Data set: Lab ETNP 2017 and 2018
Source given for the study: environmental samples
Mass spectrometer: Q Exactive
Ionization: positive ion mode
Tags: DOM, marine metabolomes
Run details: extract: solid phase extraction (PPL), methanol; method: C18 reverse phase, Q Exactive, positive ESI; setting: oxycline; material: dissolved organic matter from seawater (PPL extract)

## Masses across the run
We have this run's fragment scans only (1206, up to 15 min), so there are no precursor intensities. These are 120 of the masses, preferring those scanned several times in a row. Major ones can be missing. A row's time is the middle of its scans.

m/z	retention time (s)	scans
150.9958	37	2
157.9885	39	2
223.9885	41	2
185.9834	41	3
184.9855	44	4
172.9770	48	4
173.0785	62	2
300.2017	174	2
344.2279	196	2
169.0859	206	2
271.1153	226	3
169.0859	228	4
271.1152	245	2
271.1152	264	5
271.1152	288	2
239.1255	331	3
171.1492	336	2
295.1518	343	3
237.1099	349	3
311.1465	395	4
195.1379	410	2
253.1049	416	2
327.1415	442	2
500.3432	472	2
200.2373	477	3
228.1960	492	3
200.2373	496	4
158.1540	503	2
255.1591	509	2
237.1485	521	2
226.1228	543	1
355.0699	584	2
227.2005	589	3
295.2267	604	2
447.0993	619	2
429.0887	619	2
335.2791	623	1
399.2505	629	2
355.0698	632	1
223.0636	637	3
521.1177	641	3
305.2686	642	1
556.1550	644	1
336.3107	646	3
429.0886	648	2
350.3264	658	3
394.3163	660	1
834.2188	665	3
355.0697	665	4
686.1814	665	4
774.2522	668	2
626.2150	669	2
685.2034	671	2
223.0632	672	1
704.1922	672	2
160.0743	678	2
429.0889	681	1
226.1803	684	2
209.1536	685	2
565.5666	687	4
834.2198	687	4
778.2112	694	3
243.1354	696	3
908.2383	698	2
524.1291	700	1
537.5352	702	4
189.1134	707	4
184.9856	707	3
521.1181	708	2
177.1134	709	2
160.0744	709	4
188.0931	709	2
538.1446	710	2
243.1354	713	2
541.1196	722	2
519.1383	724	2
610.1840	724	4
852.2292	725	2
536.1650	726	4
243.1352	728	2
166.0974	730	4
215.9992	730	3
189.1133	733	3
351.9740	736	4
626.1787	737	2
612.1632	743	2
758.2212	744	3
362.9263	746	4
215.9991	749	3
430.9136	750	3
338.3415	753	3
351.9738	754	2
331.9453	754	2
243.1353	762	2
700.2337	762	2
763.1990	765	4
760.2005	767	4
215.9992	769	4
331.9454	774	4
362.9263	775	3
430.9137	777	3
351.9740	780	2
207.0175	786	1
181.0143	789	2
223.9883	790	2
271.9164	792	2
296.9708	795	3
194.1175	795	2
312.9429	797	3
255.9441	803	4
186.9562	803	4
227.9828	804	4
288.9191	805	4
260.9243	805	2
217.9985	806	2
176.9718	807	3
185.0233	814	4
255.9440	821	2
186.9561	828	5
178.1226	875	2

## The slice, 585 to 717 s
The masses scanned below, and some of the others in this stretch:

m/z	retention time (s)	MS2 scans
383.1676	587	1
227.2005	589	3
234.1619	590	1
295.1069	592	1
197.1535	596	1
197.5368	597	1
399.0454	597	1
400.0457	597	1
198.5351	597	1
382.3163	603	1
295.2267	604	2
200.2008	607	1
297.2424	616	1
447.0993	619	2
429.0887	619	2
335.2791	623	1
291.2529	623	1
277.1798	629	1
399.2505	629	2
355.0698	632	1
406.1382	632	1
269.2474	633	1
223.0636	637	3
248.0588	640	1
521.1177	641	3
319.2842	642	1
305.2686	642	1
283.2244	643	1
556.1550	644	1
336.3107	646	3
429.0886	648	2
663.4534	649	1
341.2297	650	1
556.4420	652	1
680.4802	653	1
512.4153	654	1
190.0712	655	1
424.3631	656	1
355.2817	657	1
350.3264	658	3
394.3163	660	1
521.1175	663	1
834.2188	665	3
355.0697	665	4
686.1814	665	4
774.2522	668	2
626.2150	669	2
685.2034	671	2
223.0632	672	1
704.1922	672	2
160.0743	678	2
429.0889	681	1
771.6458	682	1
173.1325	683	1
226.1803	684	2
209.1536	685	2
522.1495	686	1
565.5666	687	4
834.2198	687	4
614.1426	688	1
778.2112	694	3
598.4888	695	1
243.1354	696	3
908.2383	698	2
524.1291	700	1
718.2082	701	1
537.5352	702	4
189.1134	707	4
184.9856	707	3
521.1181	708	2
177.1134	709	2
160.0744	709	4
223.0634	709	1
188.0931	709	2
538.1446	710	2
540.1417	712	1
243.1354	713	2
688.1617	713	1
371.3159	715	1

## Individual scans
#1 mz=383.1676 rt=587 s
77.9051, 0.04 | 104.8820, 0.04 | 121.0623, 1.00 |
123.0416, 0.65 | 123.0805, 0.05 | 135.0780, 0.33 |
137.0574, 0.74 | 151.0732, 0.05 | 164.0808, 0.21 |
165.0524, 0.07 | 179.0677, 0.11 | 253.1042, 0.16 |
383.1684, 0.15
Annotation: Ion formula probably C17H28NaO8+. A better scan would help confirm this.
Peak assignments:
- 383.1684: C17H28NaO8+ (precursor)
- 253.1042: C11H18NaO5+
- 179.0677: C8H12NaO3+
- 165.0524: C7H10NaO3+
- 151.0732: C7H12NaO2+
- 137.0574: C6H10NaO2+
- 135.0780: C7H12NaO+
- 123.0805: C8H11O+
- 123.0416: C5H8NaO2+
- 121.0623: C6H10NaO+

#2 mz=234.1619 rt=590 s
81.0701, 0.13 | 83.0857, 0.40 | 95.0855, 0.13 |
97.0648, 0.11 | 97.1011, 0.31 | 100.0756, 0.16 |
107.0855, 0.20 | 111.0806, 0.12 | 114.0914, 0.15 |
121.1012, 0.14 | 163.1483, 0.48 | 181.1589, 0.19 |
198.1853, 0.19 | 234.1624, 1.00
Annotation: Ion formula probably C12H25ClNO+.
Peak assignments:
- 234.1624: C12H25ClNO+ (precursor)
- 198.1853: C12H24NO+ (HCl lost)
- 121.1012: C9H13+
- 114.0914: C6H12NO+
- 111.0806: C7H11O+
- 107.0855: C8H11+
- 100.0756: C5H10NO+
- 97.1011: C7H13+
- 97.0648: C6H9O+
- 95.0855: C7H11+
- 83.0857: C6H11+
- 81.0701: C6H9+

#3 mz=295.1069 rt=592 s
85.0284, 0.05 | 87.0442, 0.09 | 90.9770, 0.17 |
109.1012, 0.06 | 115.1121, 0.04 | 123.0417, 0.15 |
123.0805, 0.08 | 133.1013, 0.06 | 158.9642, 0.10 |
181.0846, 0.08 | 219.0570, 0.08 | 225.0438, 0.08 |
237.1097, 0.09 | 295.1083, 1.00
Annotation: Small ions: 133.1013 C10H13+, 123.0805 C8H11O+, 115.1121 C7H15O+, 109.1012 C8H13+, 87.0442 C4H7O2+, 85.0284 C4H5O2+.

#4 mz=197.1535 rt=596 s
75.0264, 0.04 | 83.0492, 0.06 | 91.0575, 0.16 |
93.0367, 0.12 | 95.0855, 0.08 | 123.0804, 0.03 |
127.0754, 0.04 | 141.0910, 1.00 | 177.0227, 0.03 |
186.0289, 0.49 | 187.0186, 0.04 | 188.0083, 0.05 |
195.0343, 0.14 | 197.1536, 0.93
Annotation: Ion C12H21O2+, likely [M+H]+ of C12H20O2; structure open.
Peak assignments:
- 197.1536: C12H21O2+ (precursor)
- 141.0910: C8H13O2+ (C4H8 lost)
- 95.0855: C7H11+
- 83.0492: C5H7O+

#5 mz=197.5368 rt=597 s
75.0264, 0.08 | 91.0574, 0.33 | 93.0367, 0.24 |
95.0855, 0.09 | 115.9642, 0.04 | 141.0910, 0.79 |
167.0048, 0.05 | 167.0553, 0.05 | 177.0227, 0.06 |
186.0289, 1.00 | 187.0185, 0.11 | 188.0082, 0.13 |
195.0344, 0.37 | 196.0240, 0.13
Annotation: Not annotated.

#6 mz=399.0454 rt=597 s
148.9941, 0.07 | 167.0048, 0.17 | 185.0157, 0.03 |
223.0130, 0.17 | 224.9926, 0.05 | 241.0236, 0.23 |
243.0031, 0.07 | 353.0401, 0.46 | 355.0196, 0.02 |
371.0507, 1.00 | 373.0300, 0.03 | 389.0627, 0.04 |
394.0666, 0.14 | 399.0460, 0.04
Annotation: Losses from the precursor: CO to 371.0507, CH2O2 to 353.0401, C6H8O6 to 223.0130.

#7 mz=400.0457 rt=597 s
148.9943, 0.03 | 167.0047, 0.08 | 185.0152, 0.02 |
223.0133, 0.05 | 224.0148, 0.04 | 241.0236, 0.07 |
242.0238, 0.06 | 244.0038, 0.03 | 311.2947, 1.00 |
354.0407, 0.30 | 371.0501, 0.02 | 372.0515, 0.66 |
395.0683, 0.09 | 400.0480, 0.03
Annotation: Losses from the precursor: CO to 372.0515, CH2O2 to 354.0407.

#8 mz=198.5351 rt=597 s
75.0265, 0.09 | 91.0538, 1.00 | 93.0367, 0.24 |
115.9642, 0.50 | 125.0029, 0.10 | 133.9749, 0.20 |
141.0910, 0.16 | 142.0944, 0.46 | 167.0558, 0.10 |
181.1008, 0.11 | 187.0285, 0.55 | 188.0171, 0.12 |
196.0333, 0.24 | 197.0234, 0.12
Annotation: Unassigned.

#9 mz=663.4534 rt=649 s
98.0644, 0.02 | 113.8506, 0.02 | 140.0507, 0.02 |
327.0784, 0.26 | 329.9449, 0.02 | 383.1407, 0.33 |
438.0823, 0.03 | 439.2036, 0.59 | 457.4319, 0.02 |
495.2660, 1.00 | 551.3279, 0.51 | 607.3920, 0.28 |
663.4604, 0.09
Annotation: Likely Tris(2,4-di-tert-butylphenyl)phosphate, CC(C)(C)c1ccc(OP(=O)(Oc2ccc(C(C)(C)C)cc2C(C)(C)C)Oc2ccc(C(C)(C)C)cc2C(C)(C)C)c(C(C)(C)C)c1 (C42H63O4P, [M+H]+). Class: Organic phosphoric acids and derivatives.
Peak assignments:
- 663.4604: C42H64O4P+ (precursor)
- 607.3920: C38H56O4P+ (C4H8 lost)
- 551.3279: C34H48O4P+
- 495.2660: C30H40O4P+
- 439.2036: C26H32O4P+
- 383.1407: C22H24O4P+
- 327.0784: C18H16O4P+
Chance of each structure for C42H63O4P [M+H]+:
- Tris(2,4-di-tert-butylphenyl)phosphate, CC(C)(C)c1ccc(OP(=O)(Oc2ccc(C(C)(C)C)cc2C(C)(C)C)Oc2ccc(C(C)(C)C)cc2C(C)(C)C)c(C(C)(C)C)c1 (77%)
- tris(3,5-ditert-butylphenyl) phosphate, CC(C)(C)c1cc(OP(=O)(Oc2cc(C(C)(C)C)cc(C(C)(C)C)c2)Oc2cc(C(C)(C)C)cc(C(C)(C)C)c2)cc(C(C)(C)C)c1 (4%)
- none of these (19%)

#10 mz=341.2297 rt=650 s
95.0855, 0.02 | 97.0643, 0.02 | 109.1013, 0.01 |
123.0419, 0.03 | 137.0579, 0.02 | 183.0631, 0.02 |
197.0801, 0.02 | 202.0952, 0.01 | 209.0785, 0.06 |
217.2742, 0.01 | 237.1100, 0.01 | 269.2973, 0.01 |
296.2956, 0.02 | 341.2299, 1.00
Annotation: Ion formula probably C17H34NaO5+. A better scan would help confirm this.

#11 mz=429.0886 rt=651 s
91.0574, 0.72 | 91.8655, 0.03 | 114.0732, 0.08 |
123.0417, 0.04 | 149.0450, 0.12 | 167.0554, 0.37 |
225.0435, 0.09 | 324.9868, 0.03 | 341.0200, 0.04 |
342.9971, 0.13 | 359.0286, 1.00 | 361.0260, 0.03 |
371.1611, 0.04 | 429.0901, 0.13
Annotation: Reads as siloxane background ion.

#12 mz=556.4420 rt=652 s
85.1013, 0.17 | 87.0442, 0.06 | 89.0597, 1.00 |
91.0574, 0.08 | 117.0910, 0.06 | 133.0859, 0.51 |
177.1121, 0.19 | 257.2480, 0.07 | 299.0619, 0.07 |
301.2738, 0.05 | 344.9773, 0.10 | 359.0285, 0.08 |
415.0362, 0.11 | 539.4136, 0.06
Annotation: [M+NH4]+ of C28H58O9; a weak lead is Octaethylene glycol monododecyl ether, CCCCCCCCCCCCOCCOCCOCCOCCOCCOCCOCCOCCO or something close to it. Class: Organooxygen compounds.
Peak assignments:
- 539.4136: C28H59O9+ (NH3 lost)
- 301.2738: C18H37O3+
- 257.2480: C16H33O2+
- 177.1121: C8H17O4+
- 133.0859: C6H13O3+
- 117.0910: C6H13O2+
- 89.0597: C4H9O2+
- 87.0442: C4H7O2+
- 85.1013: C6H13+

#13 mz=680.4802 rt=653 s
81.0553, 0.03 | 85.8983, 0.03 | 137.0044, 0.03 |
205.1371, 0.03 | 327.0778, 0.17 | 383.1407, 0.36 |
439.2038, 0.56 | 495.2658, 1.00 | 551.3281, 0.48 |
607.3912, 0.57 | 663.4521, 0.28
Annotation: Appears at about the same time as scan 9, and together they fit one molecule, C42H63O4P, as [M+H]+ there and [M+NH4]+ here. Likely Tris(2,4-di-tert-butylphenyl)phosphate, CC(C)(C)c1ccc(OP(=O)(Oc2ccc(C(C)(C)C)cc2C(C)(C)C)Oc2ccc(C(C)(C)C)cc2C(C)(C)C)c(C(C)(C)C)c1 (C42H63O4P, [M+NH4]+). Class: Organic phosphoric acids and derivatives.
Peak assignments:
- 663.4521: C42H64O4P+ (NH3 lost)
- 607.3912: C38H56O4P+ (C4H11N lost)
- 551.3281: C34H48O4P+
- 495.2658: C30H40O4P+
- 439.2038: C26H32O4P+
- 383.1407: C22H24O4P+
- 327.0778: C18H16O4P+
Chance of each structure for C42H63O4P [M+NH4]+:
- Tris(2,4-di-tert-butylphenyl)phosphate, CC(C)(C)c1ccc(OP(=O)(Oc2ccc(C(C)(C)C)cc2C(C)(C)C)Oc2ccc(C(C)(C)C)cc2C(C)(C)C)c(C(C)(C)C)c1 (84%)
- none of these (16%)

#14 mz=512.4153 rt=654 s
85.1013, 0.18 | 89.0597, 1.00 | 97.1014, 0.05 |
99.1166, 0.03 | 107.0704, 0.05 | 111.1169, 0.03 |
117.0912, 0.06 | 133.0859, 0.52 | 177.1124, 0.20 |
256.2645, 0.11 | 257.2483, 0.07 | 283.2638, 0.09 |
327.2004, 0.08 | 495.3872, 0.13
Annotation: [M+NH4]+ of C26H54O8; a weak lead is Dodecylheptaglycol, CCCCCCCCCCCCOCCOCCOCCOCCOCCOCCOCCO or something close to it. Class: Organooxygen compounds.
Peak assignments:
- 327.2004: C14H31O8+
- 257.2483: C16H33O2+
- 256.2645: C16H34NO+
- 177.1124: C8H17O4+
- 133.0859: C6H13O3+
- 117.0912: C6H13O2+
- 107.0704: C4H11O3+
- 97.1014: C7H13+
- 89.0597: C4H9O2+
- 85.1013: C6H13+

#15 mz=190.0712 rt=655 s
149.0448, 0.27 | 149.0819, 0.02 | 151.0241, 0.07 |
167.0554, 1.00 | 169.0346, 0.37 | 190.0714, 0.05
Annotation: Reads as siloxane background ion.

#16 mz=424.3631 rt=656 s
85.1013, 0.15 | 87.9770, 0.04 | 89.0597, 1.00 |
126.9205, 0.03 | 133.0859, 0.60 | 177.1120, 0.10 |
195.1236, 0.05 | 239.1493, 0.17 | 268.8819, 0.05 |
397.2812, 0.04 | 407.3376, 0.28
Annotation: [M+NH4]+ of C22H46O6; probably Laureth-5, CCCCCCCCCCCCOCCOCCOCCOCCOCCO or a near isomer. Class: Organooxygen compounds.
Peak assignments:
- 407.3376: C22H47O6+ (NH3 lost)
- 239.1493: C10H23O6+
- 195.1236: C8H19O5+
- 85.1013: C6H13+

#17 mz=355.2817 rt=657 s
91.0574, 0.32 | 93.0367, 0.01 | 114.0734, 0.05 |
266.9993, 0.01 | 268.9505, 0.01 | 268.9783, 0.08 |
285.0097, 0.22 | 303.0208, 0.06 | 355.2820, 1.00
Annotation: The ion is C19H40NaO4+. This ion alone may not settle the call.

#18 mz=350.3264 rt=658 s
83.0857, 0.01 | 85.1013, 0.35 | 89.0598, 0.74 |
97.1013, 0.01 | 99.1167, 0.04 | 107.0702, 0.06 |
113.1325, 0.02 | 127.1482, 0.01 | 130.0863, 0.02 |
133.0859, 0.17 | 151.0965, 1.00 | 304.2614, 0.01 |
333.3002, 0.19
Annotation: [M+NH4]+ of C19H40O4; a weak lead is 2-[2-(2-tridecoxyethoxy)ethoxy]ethanol, CCCCCCCCCCCCCOCCOCCOCCO or something close to it. Class: Organooxygen compounds.
Peak assignments:
- 333.3002: C19H41O4+ (NH3 lost)
- 151.0965: C6H15O4+
- 107.0702: C4H11O3+
- 85.1013: C6H13+

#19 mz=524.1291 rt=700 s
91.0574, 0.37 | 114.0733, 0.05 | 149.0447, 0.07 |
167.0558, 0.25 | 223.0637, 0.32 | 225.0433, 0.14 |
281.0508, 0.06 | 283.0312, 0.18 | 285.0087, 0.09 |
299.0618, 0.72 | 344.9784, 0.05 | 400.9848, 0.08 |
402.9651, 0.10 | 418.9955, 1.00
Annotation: Reads as siloxane background ion.

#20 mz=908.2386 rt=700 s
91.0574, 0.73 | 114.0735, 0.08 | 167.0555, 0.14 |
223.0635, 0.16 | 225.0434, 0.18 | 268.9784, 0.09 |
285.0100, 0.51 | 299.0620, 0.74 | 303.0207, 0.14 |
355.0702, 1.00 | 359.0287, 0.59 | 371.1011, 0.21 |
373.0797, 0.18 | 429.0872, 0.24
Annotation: Reads as siloxane background ion.

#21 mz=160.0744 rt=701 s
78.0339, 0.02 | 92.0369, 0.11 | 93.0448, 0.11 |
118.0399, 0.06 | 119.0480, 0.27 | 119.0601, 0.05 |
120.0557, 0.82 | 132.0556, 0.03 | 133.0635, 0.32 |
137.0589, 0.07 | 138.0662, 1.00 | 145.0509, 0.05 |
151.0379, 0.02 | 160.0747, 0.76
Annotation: Losses from the precursor: HCN to 133.0635. Small ions: 120.0557 C6H6N3+, 119.0601 C7H7N2+, 118.0399 C6H4N3+, 93.0448 C5H5N2+.

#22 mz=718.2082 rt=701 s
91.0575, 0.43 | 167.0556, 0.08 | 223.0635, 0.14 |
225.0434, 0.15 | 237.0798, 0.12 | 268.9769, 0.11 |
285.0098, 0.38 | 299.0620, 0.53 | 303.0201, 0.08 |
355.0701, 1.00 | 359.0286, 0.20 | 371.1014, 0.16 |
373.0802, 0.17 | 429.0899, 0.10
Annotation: Reads as siloxane background ion.

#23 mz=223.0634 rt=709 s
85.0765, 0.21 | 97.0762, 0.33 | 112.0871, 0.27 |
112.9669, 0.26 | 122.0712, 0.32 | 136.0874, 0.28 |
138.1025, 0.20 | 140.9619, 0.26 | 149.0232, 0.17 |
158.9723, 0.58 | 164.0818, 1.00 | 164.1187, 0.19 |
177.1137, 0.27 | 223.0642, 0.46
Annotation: Small ions: 122.0712 C6H8N3+, 97.0762 C5H9N2+, 85.0765 C4H9N2+.

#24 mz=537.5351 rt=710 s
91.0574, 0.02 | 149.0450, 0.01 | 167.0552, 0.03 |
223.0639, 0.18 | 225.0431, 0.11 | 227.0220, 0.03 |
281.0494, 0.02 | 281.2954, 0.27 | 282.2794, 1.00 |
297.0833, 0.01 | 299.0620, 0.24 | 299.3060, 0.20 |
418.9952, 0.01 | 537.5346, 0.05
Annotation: [M+H]+ of C34H68N2O2; probably N-[2-(hexadecanoylamino)ethyl]hexadecanamide, CCCCCCCCCCCCCCCC(=O)NCCNC(=O)CCCCCCCCCCCCCCC or a near isomer. Class: Fatty Acyls.
Peak assignments:
- 537.5346: C34H69N2O2+ (precursor)
- 299.3060: C18H39N2O+
- 282.2794: C18H36NO+
- 281.2954: C18H37N2+

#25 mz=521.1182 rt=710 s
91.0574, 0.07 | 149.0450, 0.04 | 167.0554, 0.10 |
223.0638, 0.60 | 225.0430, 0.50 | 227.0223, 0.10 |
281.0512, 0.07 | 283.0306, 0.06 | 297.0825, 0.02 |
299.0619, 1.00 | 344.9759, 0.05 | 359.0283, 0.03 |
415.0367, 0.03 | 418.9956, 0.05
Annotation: Reads as siloxane background ion.

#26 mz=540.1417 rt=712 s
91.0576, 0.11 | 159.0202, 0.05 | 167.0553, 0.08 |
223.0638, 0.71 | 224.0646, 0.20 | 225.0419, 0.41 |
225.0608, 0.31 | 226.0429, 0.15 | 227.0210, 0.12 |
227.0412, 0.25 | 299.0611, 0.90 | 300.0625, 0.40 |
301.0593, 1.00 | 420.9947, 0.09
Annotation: Reads as siloxane background ion.

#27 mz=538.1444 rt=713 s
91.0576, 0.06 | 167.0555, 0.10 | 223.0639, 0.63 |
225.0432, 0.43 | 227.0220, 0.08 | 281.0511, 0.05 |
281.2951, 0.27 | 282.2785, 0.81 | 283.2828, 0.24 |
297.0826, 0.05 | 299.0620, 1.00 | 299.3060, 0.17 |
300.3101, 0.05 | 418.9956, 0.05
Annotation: Reads as siloxane background ion.

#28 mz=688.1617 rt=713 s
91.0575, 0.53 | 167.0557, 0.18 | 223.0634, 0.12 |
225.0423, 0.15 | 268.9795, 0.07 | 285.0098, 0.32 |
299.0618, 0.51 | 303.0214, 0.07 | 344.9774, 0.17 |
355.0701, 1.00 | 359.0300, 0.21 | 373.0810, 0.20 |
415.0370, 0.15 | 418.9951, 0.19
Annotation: Reads as siloxane background ion.

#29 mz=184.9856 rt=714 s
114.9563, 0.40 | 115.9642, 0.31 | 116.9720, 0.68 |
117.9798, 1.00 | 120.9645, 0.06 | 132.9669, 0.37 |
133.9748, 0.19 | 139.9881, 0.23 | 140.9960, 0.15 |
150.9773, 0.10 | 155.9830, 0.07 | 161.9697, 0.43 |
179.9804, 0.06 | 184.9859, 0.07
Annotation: Reads as inorganic or metal-containing ion.

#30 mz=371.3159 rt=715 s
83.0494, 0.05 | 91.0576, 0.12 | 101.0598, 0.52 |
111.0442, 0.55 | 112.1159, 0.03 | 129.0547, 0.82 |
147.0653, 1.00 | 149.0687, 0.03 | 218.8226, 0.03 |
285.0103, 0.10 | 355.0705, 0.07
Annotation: Likely Di(2-ethylhexyl) adipate, CCCCC(CC)COC(=O)CCCCC(=O)OCC(CC)CCCC (C22H42O4, [M+H]+). Class: Fatty Acyls.
Peak assignments:
- 147.0653: C6H11O4+
- 129.0547: C6H9O3+
- 111.0442: C6H7O2+
- 101.0598: C5H9O2+
- 83.0494: C5H7O+
Chance of each structure for C22H42O4 [M+H]+:
- Di(2-ethylhexyl) adipate, CCCCC(CC)COC(=O)CCCCC(=O)OCC(CC)CCCC (75%)
- Dioctyl adipate, CCCCCCCCOC(=O)CCCCC(=O)OCCCCCCCC (7%)
- none of these (18%)

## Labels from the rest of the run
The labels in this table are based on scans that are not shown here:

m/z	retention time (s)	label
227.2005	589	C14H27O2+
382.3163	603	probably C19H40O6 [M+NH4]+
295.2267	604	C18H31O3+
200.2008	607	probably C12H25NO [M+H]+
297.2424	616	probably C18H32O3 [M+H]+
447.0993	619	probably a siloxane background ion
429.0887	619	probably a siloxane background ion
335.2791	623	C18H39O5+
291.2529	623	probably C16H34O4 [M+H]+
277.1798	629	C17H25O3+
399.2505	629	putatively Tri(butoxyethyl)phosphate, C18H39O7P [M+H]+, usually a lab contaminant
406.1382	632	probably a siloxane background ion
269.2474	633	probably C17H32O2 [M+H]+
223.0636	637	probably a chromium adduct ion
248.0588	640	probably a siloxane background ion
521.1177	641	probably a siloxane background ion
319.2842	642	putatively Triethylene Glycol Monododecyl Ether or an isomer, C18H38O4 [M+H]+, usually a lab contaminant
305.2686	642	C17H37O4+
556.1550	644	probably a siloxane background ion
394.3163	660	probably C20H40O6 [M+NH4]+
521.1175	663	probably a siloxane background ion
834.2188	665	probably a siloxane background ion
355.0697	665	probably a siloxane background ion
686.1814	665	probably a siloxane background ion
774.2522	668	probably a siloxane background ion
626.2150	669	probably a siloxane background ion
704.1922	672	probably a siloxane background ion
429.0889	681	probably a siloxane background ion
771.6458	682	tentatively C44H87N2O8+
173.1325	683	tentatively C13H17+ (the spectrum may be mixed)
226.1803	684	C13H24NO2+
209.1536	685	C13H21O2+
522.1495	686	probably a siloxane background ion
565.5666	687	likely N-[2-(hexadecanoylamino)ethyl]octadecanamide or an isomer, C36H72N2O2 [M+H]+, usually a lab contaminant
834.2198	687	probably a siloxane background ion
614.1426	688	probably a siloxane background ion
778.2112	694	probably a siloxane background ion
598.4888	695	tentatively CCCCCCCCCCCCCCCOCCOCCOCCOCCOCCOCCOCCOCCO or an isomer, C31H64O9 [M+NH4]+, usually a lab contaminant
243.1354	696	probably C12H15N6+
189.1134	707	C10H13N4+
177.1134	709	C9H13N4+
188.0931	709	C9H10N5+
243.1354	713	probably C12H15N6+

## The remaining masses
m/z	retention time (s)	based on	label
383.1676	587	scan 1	tentatively C17H28NaO8+
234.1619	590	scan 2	tentatively C12H25ClNO+
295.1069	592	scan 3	no label
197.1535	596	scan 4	probably C12H20O2 [M+H]+
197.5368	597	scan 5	no label
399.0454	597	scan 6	no label
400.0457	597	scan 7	no label
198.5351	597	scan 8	no label
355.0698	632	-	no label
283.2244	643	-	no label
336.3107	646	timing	probably [M+NH4]+ of the molecule that gives 319.2842 (putatively Triethylene Glycol Monododecyl Ether or an isomer), usually a lab contaminant
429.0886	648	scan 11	probably a siloxane background ion
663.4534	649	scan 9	likely Tris(2,4-di-tert-butylphenyl)phosphate, C42H63O4P [M+H]+, usually a lab contaminant
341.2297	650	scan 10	tentatively C17H34NaO5+
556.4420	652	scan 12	tentatively Octaethylene glycol monododecyl ether or an isomer, C28H58O9 [M+NH4]+, usually a lab contaminant
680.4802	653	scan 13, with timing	probably [M+NH4]+ of the molecule that gives 663.4534 (likely Tris(2,4-di-tert-butylphenyl)phosphate), usually a lab contaminant
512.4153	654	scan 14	tentatively Dodecylheptaglycol or an isomer, C26H54O8 [M+NH4]+, usually a lab contaminant
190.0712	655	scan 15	probably a siloxane background ion
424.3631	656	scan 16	likely Laureth-5 or an isomer, C22H46O6 [M+NH4]+, usually a lab contaminant
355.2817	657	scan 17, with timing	probably [M+Na]+ of the molecule that gives 350.3264 (tentatively 2-[2-(2-tridecoxyethoxy)ethoxy]ethanol or an isomer), usually a lab contaminant
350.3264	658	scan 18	tentatively 2-[2-(2-tridecoxyethoxy)ethoxy]ethanol or an isomer, C19H40O4 [M+NH4]+, usually a lab contaminant
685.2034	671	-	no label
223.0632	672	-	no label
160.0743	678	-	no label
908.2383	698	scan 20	probably a siloxane background ion
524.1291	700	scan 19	probably a siloxane background ion
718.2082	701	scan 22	probably a siloxane background ion
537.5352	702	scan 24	likely N-[2-(hexadecanoylamino)ethyl]hexadecanamide or an isomer, C34H68N2O2 [M+H]+, usually a lab contaminant
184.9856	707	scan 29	probably an inorganic or metal-containing ion
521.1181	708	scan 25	probably a siloxane background ion
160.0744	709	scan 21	no label
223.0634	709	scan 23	no label
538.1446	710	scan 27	probably a siloxane background ion
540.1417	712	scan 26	probably a siloxane background ion
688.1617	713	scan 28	probably a siloxane background ion
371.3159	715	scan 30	likely Di(2-ethylhexyl) adipate, C22H42O4 [M+H]+, usually a lab contaminant

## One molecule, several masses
- At 642 s, 2 masses probably come from one molecule, putatively Triethylene Glycol Monododecyl Ether or an isomer (C18H38O4), usually a lab contaminant: 319.2842 [M+H]+ and 336.3107 [M+NH4]+.
- At 649 s, 2 masses probably come from one molecule, likely Tris(2,4-di-tert-butylphenyl)phosphate (C42H63O4P), usually a lab contaminant: 663.4534 [M+H]+ and 680.4802 [M+NH4]+.
- At 658 s, 2 masses probably come from one molecule, tentatively 2-[2-(2-tridecoxyethoxy)ethoxy]ethanol or an isomer (C19H40O4), usually a lab contaminant: 350.3264 [M+NH4]+ and 355.2817 [M+Na]+.